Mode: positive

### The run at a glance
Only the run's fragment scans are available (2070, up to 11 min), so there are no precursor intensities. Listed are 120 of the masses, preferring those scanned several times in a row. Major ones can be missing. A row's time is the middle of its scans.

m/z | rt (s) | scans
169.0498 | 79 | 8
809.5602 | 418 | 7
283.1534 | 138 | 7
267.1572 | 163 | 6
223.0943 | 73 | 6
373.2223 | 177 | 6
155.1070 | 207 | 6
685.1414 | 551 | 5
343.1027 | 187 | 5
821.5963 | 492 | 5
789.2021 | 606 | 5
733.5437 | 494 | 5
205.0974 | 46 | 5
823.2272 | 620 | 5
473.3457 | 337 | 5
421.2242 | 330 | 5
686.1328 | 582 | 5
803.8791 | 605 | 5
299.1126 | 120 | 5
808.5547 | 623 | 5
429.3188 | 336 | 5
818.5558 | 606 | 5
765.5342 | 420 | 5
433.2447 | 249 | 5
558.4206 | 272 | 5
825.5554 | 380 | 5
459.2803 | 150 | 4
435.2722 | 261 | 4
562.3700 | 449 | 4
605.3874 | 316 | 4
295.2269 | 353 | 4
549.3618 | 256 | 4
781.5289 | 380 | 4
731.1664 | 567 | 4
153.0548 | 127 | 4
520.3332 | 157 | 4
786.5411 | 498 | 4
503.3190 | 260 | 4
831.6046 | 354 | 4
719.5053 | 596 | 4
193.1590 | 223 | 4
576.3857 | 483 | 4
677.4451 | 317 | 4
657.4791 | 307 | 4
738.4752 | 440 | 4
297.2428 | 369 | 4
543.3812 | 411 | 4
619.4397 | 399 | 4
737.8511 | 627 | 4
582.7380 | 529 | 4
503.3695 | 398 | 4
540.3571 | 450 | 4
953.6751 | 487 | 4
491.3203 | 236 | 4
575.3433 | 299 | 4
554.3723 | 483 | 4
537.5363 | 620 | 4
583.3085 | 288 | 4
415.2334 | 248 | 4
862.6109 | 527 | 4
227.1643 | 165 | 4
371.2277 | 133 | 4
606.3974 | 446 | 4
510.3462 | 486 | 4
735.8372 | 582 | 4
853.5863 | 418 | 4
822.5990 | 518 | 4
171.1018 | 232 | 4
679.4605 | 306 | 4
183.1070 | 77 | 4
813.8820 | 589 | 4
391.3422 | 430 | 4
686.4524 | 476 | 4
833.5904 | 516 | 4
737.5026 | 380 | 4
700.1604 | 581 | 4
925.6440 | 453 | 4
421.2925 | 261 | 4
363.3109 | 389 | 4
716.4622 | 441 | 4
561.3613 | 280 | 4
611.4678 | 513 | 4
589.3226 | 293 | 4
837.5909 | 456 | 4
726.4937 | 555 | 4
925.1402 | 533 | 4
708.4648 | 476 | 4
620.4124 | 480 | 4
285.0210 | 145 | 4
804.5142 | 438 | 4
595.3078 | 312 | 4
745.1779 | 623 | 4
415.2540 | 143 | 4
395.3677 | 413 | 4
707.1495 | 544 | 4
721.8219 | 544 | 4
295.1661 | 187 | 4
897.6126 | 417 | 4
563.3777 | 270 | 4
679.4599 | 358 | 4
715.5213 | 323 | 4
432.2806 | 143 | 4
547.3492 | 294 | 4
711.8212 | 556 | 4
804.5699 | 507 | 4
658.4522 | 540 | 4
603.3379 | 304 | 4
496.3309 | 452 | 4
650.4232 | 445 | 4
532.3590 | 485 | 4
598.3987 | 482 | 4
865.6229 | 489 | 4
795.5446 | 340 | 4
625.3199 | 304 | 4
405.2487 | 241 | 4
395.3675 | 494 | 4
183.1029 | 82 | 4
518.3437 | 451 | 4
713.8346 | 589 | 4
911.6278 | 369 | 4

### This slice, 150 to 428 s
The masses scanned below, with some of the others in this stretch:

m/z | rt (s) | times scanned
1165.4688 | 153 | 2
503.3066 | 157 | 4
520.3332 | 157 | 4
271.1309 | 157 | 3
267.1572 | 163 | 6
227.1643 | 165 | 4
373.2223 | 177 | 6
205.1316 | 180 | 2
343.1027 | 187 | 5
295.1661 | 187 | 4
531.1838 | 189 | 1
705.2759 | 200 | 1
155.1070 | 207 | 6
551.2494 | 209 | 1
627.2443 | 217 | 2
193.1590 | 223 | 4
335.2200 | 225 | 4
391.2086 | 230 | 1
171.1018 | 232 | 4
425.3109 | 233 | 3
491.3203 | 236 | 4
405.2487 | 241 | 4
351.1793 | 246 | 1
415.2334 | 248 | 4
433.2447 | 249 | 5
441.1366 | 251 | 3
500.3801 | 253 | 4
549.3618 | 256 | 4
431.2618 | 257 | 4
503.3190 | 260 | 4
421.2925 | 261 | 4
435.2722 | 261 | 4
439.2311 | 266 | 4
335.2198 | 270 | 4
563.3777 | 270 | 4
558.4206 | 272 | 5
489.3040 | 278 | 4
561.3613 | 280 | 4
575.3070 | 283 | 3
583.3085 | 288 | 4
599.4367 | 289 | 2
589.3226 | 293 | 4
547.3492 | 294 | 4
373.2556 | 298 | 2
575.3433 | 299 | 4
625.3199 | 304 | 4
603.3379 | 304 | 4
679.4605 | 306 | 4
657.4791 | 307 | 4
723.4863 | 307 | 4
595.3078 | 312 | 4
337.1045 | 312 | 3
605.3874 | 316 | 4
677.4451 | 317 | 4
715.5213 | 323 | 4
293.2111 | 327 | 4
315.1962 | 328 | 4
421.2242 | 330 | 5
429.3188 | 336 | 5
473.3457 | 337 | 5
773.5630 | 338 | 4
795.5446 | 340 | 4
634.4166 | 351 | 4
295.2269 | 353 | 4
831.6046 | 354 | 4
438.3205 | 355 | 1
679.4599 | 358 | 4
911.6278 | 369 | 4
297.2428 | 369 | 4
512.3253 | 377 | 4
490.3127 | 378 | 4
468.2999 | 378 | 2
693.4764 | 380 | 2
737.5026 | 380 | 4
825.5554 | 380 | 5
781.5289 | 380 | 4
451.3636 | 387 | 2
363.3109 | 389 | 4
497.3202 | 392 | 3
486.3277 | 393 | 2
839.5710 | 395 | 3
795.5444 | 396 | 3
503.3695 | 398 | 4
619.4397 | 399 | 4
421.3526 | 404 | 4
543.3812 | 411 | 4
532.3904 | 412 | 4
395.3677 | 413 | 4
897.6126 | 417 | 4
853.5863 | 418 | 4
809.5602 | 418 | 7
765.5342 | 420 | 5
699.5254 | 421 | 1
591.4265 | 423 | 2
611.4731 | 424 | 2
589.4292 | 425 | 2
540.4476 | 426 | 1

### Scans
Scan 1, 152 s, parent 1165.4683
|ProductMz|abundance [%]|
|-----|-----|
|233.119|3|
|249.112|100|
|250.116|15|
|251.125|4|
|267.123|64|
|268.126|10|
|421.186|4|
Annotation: Composition C56H77O26+; not identified further. Class: Lignan glycosides.
Peaks: 267.123 C14H19O5+; 249.112 C14H17O4+

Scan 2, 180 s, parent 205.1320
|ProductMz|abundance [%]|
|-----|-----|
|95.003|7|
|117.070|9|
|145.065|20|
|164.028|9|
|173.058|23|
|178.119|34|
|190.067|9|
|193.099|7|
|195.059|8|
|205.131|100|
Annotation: Tentative composition C10H18N2NaO+. A better scan would help confirm this.

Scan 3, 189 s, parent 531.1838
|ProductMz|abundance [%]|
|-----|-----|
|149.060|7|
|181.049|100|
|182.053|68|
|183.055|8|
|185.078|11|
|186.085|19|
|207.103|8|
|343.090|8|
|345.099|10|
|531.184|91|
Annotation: C25H32NaO11+; most likely C25H32O11 as [M+Na]+. No structure assigned. Class: Tannins. Another ion of the same compound would help confirm this.
Peaks: 531.184 C25H32NaO11+ precursor; 185.078 C7H14NaO4+; 181.049 C9H9O4+; 149.060 C9H9O2+

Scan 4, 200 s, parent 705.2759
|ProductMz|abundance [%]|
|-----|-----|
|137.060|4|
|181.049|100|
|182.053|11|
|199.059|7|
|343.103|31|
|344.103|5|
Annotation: Composition C35H45O15+; not identified further. Class: Lignan glycosides.
Peaks: 343.103 C15H19O9+; 181.049 C9H9O4+; 137.060 C8H9O2+

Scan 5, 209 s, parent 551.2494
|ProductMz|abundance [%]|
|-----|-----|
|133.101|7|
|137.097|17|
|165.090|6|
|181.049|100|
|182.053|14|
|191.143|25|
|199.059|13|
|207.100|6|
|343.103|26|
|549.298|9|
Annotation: Small ions: 133.101 C10H13+. Formula: undetermined. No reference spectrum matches.

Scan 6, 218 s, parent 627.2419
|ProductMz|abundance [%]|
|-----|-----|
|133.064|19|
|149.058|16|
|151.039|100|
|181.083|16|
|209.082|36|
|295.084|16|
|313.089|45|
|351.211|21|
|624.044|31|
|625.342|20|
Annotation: Composition C33H39O12+; not identified further. A better scan would help confirm this.

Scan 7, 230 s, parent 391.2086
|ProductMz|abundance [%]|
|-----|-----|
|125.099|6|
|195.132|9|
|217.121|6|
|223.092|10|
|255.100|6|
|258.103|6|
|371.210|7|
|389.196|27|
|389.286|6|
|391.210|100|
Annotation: Tentative composition C20H32NaO6+.

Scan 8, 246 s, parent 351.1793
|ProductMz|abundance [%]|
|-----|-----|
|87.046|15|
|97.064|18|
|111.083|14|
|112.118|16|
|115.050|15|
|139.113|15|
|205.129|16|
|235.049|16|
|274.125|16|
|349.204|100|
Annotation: Small ions: 115.050 C4H7N2O2+. Formula: undetermined. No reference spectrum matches.

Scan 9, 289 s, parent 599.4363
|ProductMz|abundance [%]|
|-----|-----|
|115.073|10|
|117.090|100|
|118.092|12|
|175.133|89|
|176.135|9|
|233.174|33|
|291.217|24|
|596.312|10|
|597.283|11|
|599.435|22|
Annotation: PPG (10), CC(O)COC(C)COC(C)COC(C)COC(C)COC(C)COC(C)COC(C)COC(C)COC(C)CO or a close isomer (C30H62O11, [M+H]+). Class: Organooxygen compounds.
Peaks: 599.435 C30H63O11+ precursor; 291.217 C15H31O5+; 233.174 C12H25O4+; 175.133 C9H19O3+; 117.090 C6H13O2+
Candidates for C30H62O11 [M+H]+, with the chance of each: PPG (10), CC(O)COC(C)COC(C)COC(C)COC(C)COC(C)COC(C)COC(C)COC(C)COC(C)CO 0.43; CC(O)COC(C)COC(C)COC(C)COC(C)COCC(C)OCC(C)OCC(C)OCC(C)OCC(C)O 0.13; none of these 0.44

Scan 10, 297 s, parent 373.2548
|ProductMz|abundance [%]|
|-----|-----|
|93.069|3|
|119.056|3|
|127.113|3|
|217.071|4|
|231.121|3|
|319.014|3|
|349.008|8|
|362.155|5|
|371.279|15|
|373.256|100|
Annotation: Formula: undetermined. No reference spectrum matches.

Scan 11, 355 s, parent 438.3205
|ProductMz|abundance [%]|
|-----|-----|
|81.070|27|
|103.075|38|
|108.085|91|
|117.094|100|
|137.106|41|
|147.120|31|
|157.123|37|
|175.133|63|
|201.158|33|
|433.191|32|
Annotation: Tentative composition C25H44NO5+. A better scan would help confirm this.

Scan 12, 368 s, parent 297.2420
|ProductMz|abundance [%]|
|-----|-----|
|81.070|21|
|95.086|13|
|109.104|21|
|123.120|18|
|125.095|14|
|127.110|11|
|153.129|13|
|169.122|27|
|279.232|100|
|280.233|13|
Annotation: Composition C18H33O3+; not identified further.
Peaks: 279.232 C18H31O2+ (loss of H2O); 169.122 C10H17O2+; 125.095 C8H13O+; 95.086 C7H11+; 81.070 C6H9+

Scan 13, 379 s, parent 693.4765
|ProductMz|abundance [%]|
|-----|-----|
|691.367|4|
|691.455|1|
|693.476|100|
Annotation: Tentative composition C34H70NaO12+. Another ion of the same compound would help confirm this.

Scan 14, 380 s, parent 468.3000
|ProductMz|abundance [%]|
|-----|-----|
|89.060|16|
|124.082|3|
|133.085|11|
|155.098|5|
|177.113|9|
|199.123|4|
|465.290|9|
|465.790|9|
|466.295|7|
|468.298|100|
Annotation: Small ions: 89.060 C4H9O2+. Often a marker: 89.060 (polyethylene glycol unit); isomers are possible. Formula: undetermined. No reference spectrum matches.

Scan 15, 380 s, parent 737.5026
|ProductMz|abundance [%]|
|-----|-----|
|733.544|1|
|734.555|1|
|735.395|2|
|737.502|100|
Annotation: Tentative composition C36H74NaO13+. A better scan would help confirm this.

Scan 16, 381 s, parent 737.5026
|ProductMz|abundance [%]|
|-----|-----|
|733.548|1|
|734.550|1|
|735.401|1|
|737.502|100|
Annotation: Tentative composition C36H74NaO13+. A better scan would help confirm this.

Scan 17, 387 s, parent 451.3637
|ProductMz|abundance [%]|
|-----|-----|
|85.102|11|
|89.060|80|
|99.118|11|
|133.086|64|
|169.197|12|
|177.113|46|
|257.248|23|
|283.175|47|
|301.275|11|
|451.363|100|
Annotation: [M+H]+ of C24H50O7; a weak lead is Hexaethylene glycol monododecyl ether, CCCCCCCCCCCCOCCOCCOCCOCCOCCOCCO or something close to it. Class: Organooxygen compounds.
Peaks: 451.363 C24H51O7+ precursor; 301.275 C18H37O3+; 283.175 C12H27O7+; 257.248 C16H33O2+; 99.118 C7H15+; 85.102 C6H13+

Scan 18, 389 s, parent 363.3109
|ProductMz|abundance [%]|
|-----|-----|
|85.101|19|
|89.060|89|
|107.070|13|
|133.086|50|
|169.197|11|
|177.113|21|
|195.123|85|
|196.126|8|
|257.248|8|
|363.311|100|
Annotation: [M+H]+ of C20H42O5; a weak lead is 3,6,9,12-Tetraoxatetracosan-1-ol, CCCCCCCCCCCCOCCOCCOCCOCCO or something close to it. Class: Organooxygen compounds.
Peaks: 363.311 C20H43O5+ precursor; 257.248 C16H33O2+; 195.123 C8H19O5+; 107.070 C4H11O3+; 85.101 C6H13+
Candidates for C20H42O5 [M+H]+, with the chance of each: 3,6,9,12-Tetraoxatetracosan-1-ol, CCCCCCCCCCCCOCCOCCOCCOCCO 0.41; none of these 0.59

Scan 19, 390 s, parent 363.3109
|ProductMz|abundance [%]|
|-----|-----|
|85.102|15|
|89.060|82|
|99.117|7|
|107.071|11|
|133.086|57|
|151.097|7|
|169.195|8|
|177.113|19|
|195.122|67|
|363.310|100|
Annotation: [M+H]+ of C20H42O5; a weak lead is 3,6,9,12-Tetraoxatetracosan-1-ol, CCCCCCCCCCCCOCCOCCOCCOCCO or something close to it. Class: Organooxygen compounds.
Peaks: 363.310 C20H43O5+ precursor; 195.122 C8H19O5+; 169.195 C12H25+; 151.097 C6H15O4+; 107.071 C4H11O3+; 99.117 C7H15+; 85.102 C6H13+
Candidates for C20H42O5 [M+H]+, with the chance of each: 3,6,9,12-Tetraoxatetracosan-1-ol, CCCCCCCCCCCCOCCOCCOCCOCCO 0.41; none of these 0.59

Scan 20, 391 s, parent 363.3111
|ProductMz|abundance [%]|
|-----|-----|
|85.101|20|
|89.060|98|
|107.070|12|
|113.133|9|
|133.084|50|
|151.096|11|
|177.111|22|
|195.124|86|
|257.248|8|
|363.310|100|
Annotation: Composition C20H43O5+; not identified further. A better scan would help confirm this.

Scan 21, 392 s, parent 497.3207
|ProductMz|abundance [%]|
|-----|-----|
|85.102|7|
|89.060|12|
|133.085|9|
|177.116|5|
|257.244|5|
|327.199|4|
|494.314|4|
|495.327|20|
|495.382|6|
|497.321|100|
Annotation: Small ions: 89.060 C4H9O2+, 85.102 C6H13+. Often a marker: 89.060 (polyethylene glycol unit); isomers are possible. Formula: undetermined. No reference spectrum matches.

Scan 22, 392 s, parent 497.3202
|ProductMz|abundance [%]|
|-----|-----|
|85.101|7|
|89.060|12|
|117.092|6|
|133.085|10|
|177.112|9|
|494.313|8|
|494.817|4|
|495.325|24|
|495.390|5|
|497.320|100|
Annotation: Small ions: 117.092 C6H13O2+, 89.060 C4H9O2+, 85.101 C6H13+. Often a marker: 89.060 (polyethylene glycol unit); isomers are possible. Formula: undetermined. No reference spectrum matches.

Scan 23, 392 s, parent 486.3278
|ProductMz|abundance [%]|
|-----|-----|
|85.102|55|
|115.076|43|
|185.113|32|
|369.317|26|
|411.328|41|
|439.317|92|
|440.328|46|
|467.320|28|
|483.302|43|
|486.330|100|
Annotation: Tentative composition C30H45O5+. The selected precursor is its M+1 isotope peak.

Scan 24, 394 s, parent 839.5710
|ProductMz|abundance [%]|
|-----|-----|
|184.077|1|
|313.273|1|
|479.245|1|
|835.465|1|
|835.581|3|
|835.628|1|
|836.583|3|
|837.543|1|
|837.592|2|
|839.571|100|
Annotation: Tentative composition C41H84NaO15+. Another ion of the same compound would help confirm this.

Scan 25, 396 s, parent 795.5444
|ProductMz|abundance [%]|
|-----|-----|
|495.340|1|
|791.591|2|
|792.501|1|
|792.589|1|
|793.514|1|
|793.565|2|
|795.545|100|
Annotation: Tentative composition C39H80NaO14+. Another ion of the same compound would help confirm this.

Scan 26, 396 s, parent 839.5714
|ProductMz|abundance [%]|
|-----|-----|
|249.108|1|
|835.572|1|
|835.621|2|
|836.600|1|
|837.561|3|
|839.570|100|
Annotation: Tentative composition C41H84NaO15+. Another ion of the same compound would help confirm this.

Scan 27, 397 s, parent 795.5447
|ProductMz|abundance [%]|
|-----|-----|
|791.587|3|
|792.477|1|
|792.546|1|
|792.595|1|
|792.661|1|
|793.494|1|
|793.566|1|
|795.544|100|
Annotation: Tentative composition C39H80NaO14+. Another ion of the same compound would help confirm this.

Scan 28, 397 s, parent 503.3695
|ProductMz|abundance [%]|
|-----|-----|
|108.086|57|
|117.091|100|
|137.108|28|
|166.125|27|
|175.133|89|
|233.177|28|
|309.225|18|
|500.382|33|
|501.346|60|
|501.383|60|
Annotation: Small ions: 137.108 C8H13N2+, 117.091 C6H13O2+. Formula: undetermined. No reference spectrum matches.

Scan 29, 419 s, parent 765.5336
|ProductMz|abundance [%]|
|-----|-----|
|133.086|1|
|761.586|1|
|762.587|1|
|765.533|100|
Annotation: Composition C38H78NaO13+; not identified further. Another ion of the same compound would help confirm this.

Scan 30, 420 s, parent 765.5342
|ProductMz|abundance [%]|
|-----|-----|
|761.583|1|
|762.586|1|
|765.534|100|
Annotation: Tentative composition C38H78NaO13+. Another ion of the same compound would help confirm this.

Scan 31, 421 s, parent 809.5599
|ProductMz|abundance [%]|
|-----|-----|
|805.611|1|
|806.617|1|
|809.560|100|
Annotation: Tentative composition C40H82NaO14+. Another ion of the same compound would help confirm this.

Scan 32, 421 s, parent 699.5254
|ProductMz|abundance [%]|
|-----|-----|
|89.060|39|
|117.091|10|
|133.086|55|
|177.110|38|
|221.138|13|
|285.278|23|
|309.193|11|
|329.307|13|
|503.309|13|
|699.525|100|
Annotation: C36H75O12+; most likely C36H74O12 as [M+H]+. No structure assigned. A better scan would help confirm this.
Peaks: 699.525 C36H75O12+ precursor; 285.278 C18H37O2+; 221.138 C10H21O5+; 133.086 C6H13O3+; 117.091 C6H13O2+; 89.060 C4H9O2+
Candidates for C36H74O12 [M+H]+, with the chance of each: CCCCCCCCCCCCCCOCCOCCOCCOCCOCCOCCOCCOCCOCCOCCOCCO 0.10; CCCCCCCCCCCCOCCCCOCCOCCOCCOCCOCCOCCOCCOCCOCCOCCO 0.03; none of these 0.87

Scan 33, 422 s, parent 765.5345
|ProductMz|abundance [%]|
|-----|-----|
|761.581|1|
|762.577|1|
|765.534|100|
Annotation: Tentative composition C38H78NaO13+. Another ion of the same compound would help confirm this.

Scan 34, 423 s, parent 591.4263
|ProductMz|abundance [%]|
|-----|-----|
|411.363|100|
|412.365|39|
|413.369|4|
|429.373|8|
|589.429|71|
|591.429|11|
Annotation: C35H59O7+; most likely C35H58O7 as [M+H]+. No structure assigned.

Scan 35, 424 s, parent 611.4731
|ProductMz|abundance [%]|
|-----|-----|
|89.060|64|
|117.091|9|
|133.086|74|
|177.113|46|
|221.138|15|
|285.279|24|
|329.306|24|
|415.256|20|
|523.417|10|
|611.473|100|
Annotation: Likely CCCCCCCCCCCCCCOCCOCCOCCOCCOCCOCCOCCOCCOCCO or a close isomer (C32H66O10, [M+H]+). Class: Organooxygen compounds.
Peaks: 611.473 C32H67O10+ precursor; 329.306 C20H41O3+; 285.279 C18H37O2+; 221.138 C10H21O5+; 177.113 C8H17O4+; 133.086 C6H13O3+; 117.091 C6H13O2+; 89.060 C4H9O2+

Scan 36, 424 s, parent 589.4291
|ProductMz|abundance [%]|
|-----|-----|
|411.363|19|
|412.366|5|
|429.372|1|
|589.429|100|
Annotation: Tentative composition C30H62NaO9+. Another ion of the same compound would help confirm this.

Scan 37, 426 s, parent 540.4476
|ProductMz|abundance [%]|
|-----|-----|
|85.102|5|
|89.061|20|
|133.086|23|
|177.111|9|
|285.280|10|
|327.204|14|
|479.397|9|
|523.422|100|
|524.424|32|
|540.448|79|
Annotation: Tentative composition C28H62NO8+. A better scan would help confirm this.
Peaks: 540.448 C28H62NO8+ precursor; 523.422 C28H59O8+ (loss of NH3)
Candidates for C28H58O8 [M+NH4]+, with the chance of each: CCCCCCCCCCCCCCOCCOCCOCCOCCOCCOCCOCCO 0.24; none of these 0.76

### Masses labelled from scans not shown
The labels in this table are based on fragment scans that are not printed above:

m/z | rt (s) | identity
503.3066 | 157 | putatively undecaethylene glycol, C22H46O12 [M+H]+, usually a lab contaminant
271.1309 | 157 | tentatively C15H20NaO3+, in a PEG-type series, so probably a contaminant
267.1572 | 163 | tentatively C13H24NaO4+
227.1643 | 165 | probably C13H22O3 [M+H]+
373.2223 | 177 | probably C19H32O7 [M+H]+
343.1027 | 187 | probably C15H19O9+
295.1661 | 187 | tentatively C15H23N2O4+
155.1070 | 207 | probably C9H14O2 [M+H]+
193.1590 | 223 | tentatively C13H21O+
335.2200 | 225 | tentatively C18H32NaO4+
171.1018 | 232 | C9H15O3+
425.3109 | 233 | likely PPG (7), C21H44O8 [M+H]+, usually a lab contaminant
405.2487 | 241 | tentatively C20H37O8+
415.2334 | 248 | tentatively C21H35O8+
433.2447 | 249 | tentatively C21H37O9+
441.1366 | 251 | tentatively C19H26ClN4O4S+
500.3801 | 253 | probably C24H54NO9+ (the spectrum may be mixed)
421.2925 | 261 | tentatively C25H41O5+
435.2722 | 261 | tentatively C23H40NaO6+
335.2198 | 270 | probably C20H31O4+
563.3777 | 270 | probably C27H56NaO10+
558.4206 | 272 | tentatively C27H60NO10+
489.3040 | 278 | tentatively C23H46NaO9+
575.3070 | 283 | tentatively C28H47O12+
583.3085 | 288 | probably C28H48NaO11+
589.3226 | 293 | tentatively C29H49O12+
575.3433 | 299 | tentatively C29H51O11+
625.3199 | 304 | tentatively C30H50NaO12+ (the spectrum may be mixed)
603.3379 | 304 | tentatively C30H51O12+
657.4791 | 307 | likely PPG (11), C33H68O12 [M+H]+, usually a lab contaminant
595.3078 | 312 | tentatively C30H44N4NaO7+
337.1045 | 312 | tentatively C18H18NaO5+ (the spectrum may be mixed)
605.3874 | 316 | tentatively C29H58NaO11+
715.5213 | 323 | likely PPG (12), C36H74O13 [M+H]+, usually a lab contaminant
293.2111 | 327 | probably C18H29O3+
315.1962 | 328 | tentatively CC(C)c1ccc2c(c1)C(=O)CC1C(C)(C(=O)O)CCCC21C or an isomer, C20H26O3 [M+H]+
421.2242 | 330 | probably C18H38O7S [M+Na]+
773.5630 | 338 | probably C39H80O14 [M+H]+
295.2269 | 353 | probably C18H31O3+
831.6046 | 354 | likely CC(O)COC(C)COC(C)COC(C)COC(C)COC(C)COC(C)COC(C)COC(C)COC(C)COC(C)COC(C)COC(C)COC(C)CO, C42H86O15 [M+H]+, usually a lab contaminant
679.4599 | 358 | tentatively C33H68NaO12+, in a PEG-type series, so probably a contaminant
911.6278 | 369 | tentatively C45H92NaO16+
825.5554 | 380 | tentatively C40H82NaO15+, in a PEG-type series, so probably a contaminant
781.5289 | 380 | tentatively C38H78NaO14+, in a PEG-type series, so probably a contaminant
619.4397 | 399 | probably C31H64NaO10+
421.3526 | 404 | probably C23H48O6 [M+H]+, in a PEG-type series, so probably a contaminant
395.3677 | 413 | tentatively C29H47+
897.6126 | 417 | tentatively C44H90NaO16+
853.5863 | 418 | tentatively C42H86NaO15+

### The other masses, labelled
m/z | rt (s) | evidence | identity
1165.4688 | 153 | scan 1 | C56H77O26+
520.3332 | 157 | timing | probably [M+NH4]+ of the molecule that gives 503.3066 (putatively undecaethylene glycol), usually a lab contaminant
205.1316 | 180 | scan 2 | tentatively C10H18N2NaO+
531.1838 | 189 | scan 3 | probably C25H32O11 [M+Na]+
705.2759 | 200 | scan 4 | C35H45O15+
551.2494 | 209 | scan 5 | unknown
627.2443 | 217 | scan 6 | probably C33H39O12+
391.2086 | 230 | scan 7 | tentatively C20H32NaO6+
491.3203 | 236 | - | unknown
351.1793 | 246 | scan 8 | unknown
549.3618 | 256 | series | likely a PEG-type polymer or detergent, one of a series 44.026 Da apart in neutral mass
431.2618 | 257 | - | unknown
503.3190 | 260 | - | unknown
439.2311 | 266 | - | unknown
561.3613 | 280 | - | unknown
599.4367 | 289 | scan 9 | PPG (10) or an isomer, C30H62O11 [M+H]+, usually a lab contaminant
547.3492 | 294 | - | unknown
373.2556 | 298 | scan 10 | unknown
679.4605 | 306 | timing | probably [M+Na]+ of the molecule that gives 657.4791 (likely PPG (11)), usually a lab contaminant
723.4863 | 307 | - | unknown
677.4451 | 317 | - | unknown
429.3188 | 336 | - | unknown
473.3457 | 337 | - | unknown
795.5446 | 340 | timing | probably [M+Na]+ of the molecule that gives 773.5630 (C39H80O14)
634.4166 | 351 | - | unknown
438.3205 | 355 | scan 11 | tentatively C25H44NO5+
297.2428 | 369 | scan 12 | C18H33O3+
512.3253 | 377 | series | likely a PEG-type polymer or detergent, one of a series 44.026 Da apart in neutral mass
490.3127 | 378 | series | likely a PEG-type polymer or detergent, one of a series 44.026 Da apart in neutral mass
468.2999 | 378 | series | likely a PEG-type polymer or detergent, one of a series 44.026 Da apart in neutral mass
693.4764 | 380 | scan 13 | tentatively C34H70NaO12+, in a PEG-type series, so probably a contaminant
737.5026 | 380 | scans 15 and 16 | tentatively C36H74NaO13+, in a PEG-type series, so probably a contaminant
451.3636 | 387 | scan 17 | tentatively Hexaethylene glycol monododecyl ether or an isomer, C24H50O7 [M+H]+, usually a lab contaminant
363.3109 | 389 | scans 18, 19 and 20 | tentatively 3,6,9,12-Tetraoxatetracosan-1-ol or an isomer, C20H42O5 [M+H]+, usually a lab contaminant
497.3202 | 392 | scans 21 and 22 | unknown
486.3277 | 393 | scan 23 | perhaps an isotope peak of C30H45O5+
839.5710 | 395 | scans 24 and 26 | tentatively C41H84NaO15+
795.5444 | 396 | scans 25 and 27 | tentatively C39H80NaO14+
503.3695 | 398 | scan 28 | unknown
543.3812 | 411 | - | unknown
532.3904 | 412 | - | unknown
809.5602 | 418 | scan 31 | tentatively C40H82NaO14+
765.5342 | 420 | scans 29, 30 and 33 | probably C38H78NaO13+
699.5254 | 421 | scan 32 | probably C36H74O12 [M+H]+, in a PEG-type series, so probably a contaminant
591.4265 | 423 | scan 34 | probably C35H58O7 [M+H]+
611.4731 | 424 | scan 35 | likely CCCCCCCCCCCCCCOCCOCCOCCOCCOCCOCCOCCOCCOCCO or an isomer, C32H66O10 [M+H]+, usually a lab contaminant
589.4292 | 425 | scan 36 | tentatively C30H62NaO9+
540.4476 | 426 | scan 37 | tentatively C28H62NO8+

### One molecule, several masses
- At 157 s, 2 masses probably come from one molecule, putatively undecaethylene glycol (C22H46O12), usually a lab contaminant: 503.3066 [M+H]+ and 520.3332 [M+NH4]+.
- At 307 s, 2 masses probably come from one molecule, likely PPG (11) (C33H68O12), usually a lab contaminant: 657.4791 [M+H]+ and 679.4605 [M+Na]+.
- At 338 s, 2 masses probably come from one molecule, C39H80O14: 773.5630 [M+H]+ and 795.5446 [M+Na]+.